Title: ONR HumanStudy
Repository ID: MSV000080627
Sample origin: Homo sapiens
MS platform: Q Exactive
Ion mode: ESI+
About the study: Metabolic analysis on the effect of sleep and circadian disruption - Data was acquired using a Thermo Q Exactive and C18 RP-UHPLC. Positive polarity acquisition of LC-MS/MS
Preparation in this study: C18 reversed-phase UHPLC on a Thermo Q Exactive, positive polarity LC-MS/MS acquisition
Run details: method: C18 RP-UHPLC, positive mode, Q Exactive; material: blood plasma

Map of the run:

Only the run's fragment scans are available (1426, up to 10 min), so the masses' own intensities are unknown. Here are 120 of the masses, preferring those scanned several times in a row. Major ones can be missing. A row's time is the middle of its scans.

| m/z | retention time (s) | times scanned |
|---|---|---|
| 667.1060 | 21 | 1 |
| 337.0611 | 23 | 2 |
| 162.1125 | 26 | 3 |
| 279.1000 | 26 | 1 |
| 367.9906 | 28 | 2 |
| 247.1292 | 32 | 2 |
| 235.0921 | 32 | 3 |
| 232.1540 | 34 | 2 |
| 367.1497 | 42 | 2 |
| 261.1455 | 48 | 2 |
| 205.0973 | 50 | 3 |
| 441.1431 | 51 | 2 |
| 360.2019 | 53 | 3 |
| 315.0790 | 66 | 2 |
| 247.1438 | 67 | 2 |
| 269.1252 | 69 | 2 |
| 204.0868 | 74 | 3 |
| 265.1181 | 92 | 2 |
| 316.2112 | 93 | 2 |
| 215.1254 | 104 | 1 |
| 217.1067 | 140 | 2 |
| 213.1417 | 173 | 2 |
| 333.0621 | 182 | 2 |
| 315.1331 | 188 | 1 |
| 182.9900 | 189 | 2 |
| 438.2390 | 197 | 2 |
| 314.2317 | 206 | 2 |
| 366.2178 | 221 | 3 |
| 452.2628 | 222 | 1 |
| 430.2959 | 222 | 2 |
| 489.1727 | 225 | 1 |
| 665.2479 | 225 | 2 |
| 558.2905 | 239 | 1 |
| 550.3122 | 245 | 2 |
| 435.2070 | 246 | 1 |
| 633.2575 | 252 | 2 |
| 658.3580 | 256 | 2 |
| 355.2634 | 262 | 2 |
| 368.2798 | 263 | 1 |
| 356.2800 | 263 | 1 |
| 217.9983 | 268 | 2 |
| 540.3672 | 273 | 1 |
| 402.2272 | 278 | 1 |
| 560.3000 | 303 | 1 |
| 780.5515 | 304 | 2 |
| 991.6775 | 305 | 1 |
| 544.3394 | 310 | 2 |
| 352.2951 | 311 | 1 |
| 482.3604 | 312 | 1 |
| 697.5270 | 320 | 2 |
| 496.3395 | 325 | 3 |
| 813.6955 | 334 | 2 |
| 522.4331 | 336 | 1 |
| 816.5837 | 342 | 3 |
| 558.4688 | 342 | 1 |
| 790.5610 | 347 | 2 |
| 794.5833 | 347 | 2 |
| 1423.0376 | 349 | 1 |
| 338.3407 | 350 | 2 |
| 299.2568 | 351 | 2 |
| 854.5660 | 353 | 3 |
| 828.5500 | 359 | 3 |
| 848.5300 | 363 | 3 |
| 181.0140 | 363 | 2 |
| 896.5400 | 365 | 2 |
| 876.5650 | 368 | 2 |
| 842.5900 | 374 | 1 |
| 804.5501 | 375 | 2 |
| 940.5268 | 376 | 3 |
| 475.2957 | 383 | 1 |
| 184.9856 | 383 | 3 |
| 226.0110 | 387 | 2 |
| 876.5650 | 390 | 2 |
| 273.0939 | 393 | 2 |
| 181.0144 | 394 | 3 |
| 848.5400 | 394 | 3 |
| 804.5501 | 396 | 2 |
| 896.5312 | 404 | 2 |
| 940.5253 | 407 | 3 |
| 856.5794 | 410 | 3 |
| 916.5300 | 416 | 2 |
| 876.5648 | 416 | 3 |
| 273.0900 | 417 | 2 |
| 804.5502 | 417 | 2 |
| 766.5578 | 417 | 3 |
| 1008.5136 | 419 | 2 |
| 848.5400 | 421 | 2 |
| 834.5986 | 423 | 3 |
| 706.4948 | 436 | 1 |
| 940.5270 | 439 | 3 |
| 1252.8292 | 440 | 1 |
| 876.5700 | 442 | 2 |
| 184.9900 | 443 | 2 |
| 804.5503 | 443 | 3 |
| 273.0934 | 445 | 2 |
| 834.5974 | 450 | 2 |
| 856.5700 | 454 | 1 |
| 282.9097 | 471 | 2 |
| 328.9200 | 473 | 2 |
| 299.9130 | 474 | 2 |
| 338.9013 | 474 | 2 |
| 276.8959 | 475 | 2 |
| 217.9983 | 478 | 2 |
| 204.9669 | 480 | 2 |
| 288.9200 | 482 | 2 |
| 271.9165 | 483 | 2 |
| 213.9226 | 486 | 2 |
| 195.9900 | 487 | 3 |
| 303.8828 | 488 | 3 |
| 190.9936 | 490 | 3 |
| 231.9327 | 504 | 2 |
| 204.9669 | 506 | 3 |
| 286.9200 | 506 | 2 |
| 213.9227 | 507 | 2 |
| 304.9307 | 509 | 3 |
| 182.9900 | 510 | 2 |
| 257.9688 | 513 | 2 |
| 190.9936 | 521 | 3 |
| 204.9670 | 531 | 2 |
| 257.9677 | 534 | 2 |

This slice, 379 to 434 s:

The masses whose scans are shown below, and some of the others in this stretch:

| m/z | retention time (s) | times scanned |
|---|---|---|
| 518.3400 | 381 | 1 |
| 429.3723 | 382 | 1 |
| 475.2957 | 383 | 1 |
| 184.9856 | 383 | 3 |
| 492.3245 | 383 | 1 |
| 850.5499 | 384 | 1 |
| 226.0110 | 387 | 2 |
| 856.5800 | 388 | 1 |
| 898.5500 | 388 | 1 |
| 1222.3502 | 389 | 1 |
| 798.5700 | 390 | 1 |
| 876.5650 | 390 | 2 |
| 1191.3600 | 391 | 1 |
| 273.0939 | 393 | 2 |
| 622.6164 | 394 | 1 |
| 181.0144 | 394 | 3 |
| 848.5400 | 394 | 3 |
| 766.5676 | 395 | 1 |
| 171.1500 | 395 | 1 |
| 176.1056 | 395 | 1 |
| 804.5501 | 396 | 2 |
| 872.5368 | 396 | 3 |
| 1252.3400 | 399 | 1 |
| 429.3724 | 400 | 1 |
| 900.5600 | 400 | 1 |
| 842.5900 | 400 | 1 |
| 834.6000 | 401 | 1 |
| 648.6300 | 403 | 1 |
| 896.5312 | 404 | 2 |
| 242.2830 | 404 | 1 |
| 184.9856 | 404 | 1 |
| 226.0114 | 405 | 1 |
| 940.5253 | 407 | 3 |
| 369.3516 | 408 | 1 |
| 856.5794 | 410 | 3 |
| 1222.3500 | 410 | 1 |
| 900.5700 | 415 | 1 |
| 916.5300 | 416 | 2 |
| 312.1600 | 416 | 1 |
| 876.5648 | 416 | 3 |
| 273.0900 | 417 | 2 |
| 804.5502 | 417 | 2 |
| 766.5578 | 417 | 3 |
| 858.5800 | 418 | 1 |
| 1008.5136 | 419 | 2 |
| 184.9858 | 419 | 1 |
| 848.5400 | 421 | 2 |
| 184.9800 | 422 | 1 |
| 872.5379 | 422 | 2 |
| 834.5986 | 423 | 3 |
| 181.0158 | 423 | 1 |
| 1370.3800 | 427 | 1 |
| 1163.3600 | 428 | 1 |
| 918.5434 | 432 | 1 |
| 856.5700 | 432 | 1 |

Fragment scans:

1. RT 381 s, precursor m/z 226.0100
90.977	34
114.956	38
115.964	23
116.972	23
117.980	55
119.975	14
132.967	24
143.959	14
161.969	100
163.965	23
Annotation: Likely inorganic or metal-containing ion. Estimated probability 0.80.

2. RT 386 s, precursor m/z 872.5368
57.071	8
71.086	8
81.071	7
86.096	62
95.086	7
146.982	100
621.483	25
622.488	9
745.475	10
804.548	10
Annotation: Fragments with one fitting formula: 95.086 C7H11+, 86.096 C5H12N+, 81.071 C6H9+, 71.086 C5H11+, 57.071 C4H9+.

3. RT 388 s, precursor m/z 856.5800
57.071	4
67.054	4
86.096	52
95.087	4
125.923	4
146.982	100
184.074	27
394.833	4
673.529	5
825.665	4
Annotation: Ion formula probably C48H84NNaO8P+. Estimated probability 0.59. Class: Glycerophospholipids.
Annotated peaks: 146.982 C2H5NaO4P+; 86.096 C5H12N+

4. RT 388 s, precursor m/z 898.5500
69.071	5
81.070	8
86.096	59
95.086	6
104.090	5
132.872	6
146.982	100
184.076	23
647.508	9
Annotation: Fragments with one fitting formula: 95.086 C7H11+, 86.096 C5H12N+, 81.070 C6H9+.

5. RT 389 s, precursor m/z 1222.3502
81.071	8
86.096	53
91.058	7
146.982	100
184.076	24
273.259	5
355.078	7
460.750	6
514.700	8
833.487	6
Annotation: Likely siloxane background ion. This scan alone may not settle the call. Estimated probability 0.93.

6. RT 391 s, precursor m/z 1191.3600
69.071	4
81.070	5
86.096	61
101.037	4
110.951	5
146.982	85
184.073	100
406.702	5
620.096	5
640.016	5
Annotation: Fragments with one fitting formula: 86.096 C5H12N+, 81.070 C6H9+.

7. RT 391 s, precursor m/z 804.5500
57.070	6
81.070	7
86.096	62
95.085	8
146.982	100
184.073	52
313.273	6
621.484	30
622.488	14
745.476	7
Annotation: Likely formula C44H80NO8P ([M+Na]+, ion C44H80NNaO8P+). Estimated probability 0.75. Class: Glycerophospholipids.
Annotated peaks: 745.476 C41H71NaO8P+ (loss of C3H9N); 313.273 C19H37O3+; 146.982 C2H5NaO4P+; 95.085 C7H11+; 86.096 C5H12N+; 81.070 C6H9+; 57.070 C4H9+

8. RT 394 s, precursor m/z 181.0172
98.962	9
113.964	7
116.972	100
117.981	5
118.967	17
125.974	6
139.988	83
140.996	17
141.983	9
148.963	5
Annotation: Likely inorganic or metal-containing ion. Estimated probability 0.80.

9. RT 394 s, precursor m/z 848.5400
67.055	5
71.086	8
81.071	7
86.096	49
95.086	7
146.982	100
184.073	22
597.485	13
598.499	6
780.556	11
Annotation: Ion formula probably C45H80NNaO10P+. Another ion of the same compound would help confirm this. Estimated probability 0.74.
Annotated peaks: 146.982 C2H5NaO4P+; 95.086 C7H11+; 86.096 C5H12N+; 81.071 C6H9+; 71.086 C5H11+; 67.055 C5H7+

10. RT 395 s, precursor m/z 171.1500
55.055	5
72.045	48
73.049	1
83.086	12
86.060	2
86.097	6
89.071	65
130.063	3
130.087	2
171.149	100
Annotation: Likely formula C9H18N2O ([M+H]+, ion C9H19N2O+). Estimated probability 0.89.
Annotated peaks: 171.149 C9H19N2O+ (precursor); 89.071 C3H9N2O+ (loss of C6H10); 86.097 C5H12N+ (loss of C4H7NO); 83.086 C6H11+ (loss of C3H8N2O); 72.045 C3H6NO+ (loss of C6H13N); 55.055 C4H7+
Ranked candidates for C9H18N2O [M+H]+: 3-Cyclohexyl-1,1-dimethylurea, CN(C)C(=O)NC1CCCCC1 (0.28); none of these (0.72)

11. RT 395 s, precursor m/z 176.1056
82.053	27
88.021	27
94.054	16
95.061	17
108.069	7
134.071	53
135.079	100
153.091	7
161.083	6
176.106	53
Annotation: Ion formula probably C11H14NO+. This scan alone may not settle the call.

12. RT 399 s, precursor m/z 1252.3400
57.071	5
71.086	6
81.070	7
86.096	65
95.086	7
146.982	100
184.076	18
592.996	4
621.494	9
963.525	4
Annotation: Fragments with one fitting formula: 95.086 C7H11+, 86.096 C5H12N+, 81.070 C6H9+, 71.086 C5H11+.

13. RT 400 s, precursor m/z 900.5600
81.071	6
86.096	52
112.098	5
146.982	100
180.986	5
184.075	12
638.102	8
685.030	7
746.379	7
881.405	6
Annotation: Fragments with one fitting formula: 86.096 C5H12N+, 81.071 C6H9+.

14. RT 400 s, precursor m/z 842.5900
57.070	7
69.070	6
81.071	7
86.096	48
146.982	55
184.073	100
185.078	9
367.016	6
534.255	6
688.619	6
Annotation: Tentatively the lipid PC 38:4;O2 (C46H84NO10P, [M+H]+). Estimated probability 0.56.
Annotated peaks: 184.073 C5H15NO4P+; 86.096 C5H12N+; 81.071 C6H9+; 69.070 C5H9+; 57.070 C4H9+

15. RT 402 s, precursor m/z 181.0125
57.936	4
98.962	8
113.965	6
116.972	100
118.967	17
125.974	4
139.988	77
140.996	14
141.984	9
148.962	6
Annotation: Likely inorganic or metal-containing ion. Estimated probability 0.80.

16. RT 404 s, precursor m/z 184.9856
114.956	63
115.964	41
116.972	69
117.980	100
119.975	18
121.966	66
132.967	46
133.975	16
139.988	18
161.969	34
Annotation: Likely inorganic or metal-containing ion. Estimated probability 0.80.

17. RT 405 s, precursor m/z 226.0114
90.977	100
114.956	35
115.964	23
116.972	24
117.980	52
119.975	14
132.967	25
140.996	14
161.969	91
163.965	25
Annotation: Likely inorganic or metal-containing ion. Estimated probability 0.80.

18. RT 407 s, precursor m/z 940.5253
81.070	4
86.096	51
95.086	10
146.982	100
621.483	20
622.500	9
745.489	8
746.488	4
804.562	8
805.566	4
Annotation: Fragments with one fitting formula: 95.086 C7H11+, 86.096 C5H12N+.

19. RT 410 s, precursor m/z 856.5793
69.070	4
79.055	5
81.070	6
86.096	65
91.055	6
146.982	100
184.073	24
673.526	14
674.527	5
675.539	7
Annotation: Probably PC 40:6, C48H84NO8P, as [M+Na]+. Estimated probability 0.88.
Annotated peaks: 673.526 C40H75NaO4P+; 146.982 C2H5NaO4P+; 91.055 C7H7+; 86.096 C5H12N+; 81.070 C6H9+; 79.055 C6H7+; 69.070 C5H9+

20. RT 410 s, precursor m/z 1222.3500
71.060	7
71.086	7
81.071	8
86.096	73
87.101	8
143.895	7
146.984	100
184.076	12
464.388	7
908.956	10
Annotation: Likely siloxane background ion. This scan alone may not settle the call. Estimated probability 0.93.

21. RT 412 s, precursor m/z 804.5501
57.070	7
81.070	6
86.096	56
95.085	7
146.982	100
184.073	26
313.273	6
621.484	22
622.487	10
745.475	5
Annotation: Likely formula C44H80NO8P ([M+Na]+, ion C44H80NNaO8P+). Estimated probability 0.75.
Annotated peaks: 745.475 C41H71NaO8P+ (loss of C3H9N); 313.273 C19H37O3+; 146.982 C2H5NaO4P+; 95.085 C7H11+; 86.096 C5H12N+; 81.070 C6H9+; 57.070 C4H9+

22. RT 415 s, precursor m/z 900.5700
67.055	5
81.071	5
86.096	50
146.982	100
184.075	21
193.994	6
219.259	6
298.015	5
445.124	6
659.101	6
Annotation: Ion formula probably C49H84NNaO10P+. Another ion of the same compound would help confirm this. Estimated probability 0.84.
Annotated peaks: 184.075 C12H10NO+; 146.982 C2H5NaO4P+; 86.096 C5H12N+; 81.071 C6H9+; 67.055 C5H7+

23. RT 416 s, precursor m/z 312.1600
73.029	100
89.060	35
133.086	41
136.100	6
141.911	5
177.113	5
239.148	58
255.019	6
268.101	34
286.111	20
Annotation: Fragments with one fitting formula: 89.060 C4H9O2+, 73.029 C3H5O2+.

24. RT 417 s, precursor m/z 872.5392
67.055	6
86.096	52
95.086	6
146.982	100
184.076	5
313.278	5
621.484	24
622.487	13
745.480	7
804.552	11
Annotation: Fragments with one fitting formula: 95.086 C7H11+, 86.096 C5H12N+, 67.055 C5H7+.

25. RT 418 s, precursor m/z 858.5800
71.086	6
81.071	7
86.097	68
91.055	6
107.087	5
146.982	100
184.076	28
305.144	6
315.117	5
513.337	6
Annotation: Fragments with one fitting formula: 91.055 C7H7+, 86.097 C5H12N+, 81.071 C6H9+, 71.086 C5H11+.

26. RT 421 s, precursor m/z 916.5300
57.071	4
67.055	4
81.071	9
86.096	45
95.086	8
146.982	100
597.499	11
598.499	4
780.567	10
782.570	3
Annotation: Fragments with one fitting formula: 95.086 C7H11+, 86.096 C5H12N+, 81.071 C6H9+.

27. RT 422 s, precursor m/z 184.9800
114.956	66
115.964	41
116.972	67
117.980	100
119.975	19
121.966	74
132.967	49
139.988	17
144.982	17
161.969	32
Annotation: Likely inorganic or metal-containing ion. Estimated probability 0.80.

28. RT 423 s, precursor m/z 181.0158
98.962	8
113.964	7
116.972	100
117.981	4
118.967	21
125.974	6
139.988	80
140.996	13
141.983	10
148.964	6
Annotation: Likely inorganic or metal-containing ion. Estimated probability 0.80.

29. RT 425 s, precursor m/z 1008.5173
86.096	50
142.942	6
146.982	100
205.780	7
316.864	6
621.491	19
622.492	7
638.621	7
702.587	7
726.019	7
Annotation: Fragments with one fitting formula: 86.096 C5H12N+.

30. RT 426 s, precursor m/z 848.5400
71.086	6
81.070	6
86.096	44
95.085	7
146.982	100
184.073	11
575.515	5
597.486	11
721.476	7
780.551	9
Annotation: Ion formula probably C45H80NNaO10P+. Another ion of the same compound would help confirm this. Estimated probability 0.82.
Annotated peaks: 146.982 C2H5NaO4P+; 95.085 C7H11+; 86.096 C5H12N+; 81.070 C6H9+; 71.086 C5H11+

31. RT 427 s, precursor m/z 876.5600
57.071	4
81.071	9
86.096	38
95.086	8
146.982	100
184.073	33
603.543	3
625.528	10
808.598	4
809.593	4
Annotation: Fragments with one fitting formula: 95.086 C7H11+, 86.096 C5H12N+, 81.071 C6H9+.

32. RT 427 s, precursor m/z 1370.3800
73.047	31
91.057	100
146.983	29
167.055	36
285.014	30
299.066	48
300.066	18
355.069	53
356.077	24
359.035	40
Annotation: Likely siloxane background ion. Estimated probability 0.95.

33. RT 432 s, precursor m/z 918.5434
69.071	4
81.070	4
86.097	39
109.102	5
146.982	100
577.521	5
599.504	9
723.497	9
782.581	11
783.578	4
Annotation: Fragments with one fitting formula: 109.102 C8H13+, 86.097 C5H12N+.

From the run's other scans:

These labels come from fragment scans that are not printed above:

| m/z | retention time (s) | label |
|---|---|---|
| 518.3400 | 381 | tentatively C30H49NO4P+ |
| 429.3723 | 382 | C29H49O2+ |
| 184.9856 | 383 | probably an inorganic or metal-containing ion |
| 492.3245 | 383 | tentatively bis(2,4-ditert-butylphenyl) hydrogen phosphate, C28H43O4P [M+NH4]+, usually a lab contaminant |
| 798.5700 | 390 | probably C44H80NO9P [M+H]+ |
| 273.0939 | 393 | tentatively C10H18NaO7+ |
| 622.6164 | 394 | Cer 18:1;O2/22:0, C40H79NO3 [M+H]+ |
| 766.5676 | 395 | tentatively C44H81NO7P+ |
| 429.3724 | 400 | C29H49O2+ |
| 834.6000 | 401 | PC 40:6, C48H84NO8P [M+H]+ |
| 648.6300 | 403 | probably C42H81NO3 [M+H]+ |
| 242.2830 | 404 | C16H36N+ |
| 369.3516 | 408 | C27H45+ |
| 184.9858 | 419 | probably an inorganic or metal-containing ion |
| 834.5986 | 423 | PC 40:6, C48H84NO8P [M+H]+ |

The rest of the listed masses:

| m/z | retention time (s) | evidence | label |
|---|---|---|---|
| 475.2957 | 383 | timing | probably [M+H]+ of the molecule that gives 492.3245 (C28H43O4P), usually a lab contaminant |
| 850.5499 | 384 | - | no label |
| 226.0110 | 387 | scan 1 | probably an inorganic or metal-containing ion |
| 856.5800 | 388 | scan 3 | tentatively C48H84NNaO8P+ |
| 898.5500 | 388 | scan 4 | no label |
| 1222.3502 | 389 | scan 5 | probably a siloxane background ion |
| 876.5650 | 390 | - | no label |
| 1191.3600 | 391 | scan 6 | no label |
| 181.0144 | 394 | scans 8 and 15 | probably an inorganic or metal-containing ion |
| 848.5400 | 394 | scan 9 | tentatively C45H80NNaO10P+ |
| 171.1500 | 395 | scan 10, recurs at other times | probably C9H18N2O [M+H]+ (perhaps background, or a peak's tail) |
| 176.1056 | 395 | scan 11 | tentatively C11H14NO+ |
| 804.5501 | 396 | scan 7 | probably C44H80NO8P [M+Na]+ |
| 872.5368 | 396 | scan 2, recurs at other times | no label (perhaps background, or a peak's tail) |
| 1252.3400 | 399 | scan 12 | no label |
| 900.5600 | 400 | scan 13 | no label |
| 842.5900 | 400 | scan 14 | tentatively PC 38:4;O2, C46H84NO10P [M+H]+ |
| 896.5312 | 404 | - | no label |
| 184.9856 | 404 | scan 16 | probably an inorganic or metal-containing ion |
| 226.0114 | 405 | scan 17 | probably an inorganic or metal-containing ion |
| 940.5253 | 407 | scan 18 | no label |
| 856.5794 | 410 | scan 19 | likely PC 40:6, C48H84NO8P [M+Na]+ |
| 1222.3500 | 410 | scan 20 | probably a siloxane background ion |
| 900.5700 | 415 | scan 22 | tentatively C49H84NNaO10P+ |
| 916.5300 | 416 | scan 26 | no label |
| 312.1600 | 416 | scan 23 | no label |
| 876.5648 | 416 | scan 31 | no label |
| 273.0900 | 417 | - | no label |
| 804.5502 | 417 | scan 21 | probably C44H80NO8P [M+Na]+ |
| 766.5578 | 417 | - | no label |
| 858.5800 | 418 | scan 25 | no label |
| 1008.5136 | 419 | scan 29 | no label |
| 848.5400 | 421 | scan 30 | tentatively C45H80NNaO10P+ |
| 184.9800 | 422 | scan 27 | probably an inorganic or metal-containing ion |
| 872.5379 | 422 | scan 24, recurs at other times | no label (perhaps background, or a peak's tail) |
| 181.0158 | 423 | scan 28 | probably an inorganic or metal-containing ion |
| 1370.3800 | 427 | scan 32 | probably a siloxane background ion |
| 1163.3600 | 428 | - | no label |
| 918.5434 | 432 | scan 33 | no label |
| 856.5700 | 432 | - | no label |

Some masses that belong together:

- At 383 s, 2 masses probably come from one molecule, tentatively bis(2,4-ditert-butylphenyl) hydrogen phosphate (C28H43O4P), usually a lab contaminant: 492.3245 [M+NH4]+ and 475.2957 [M+H]+.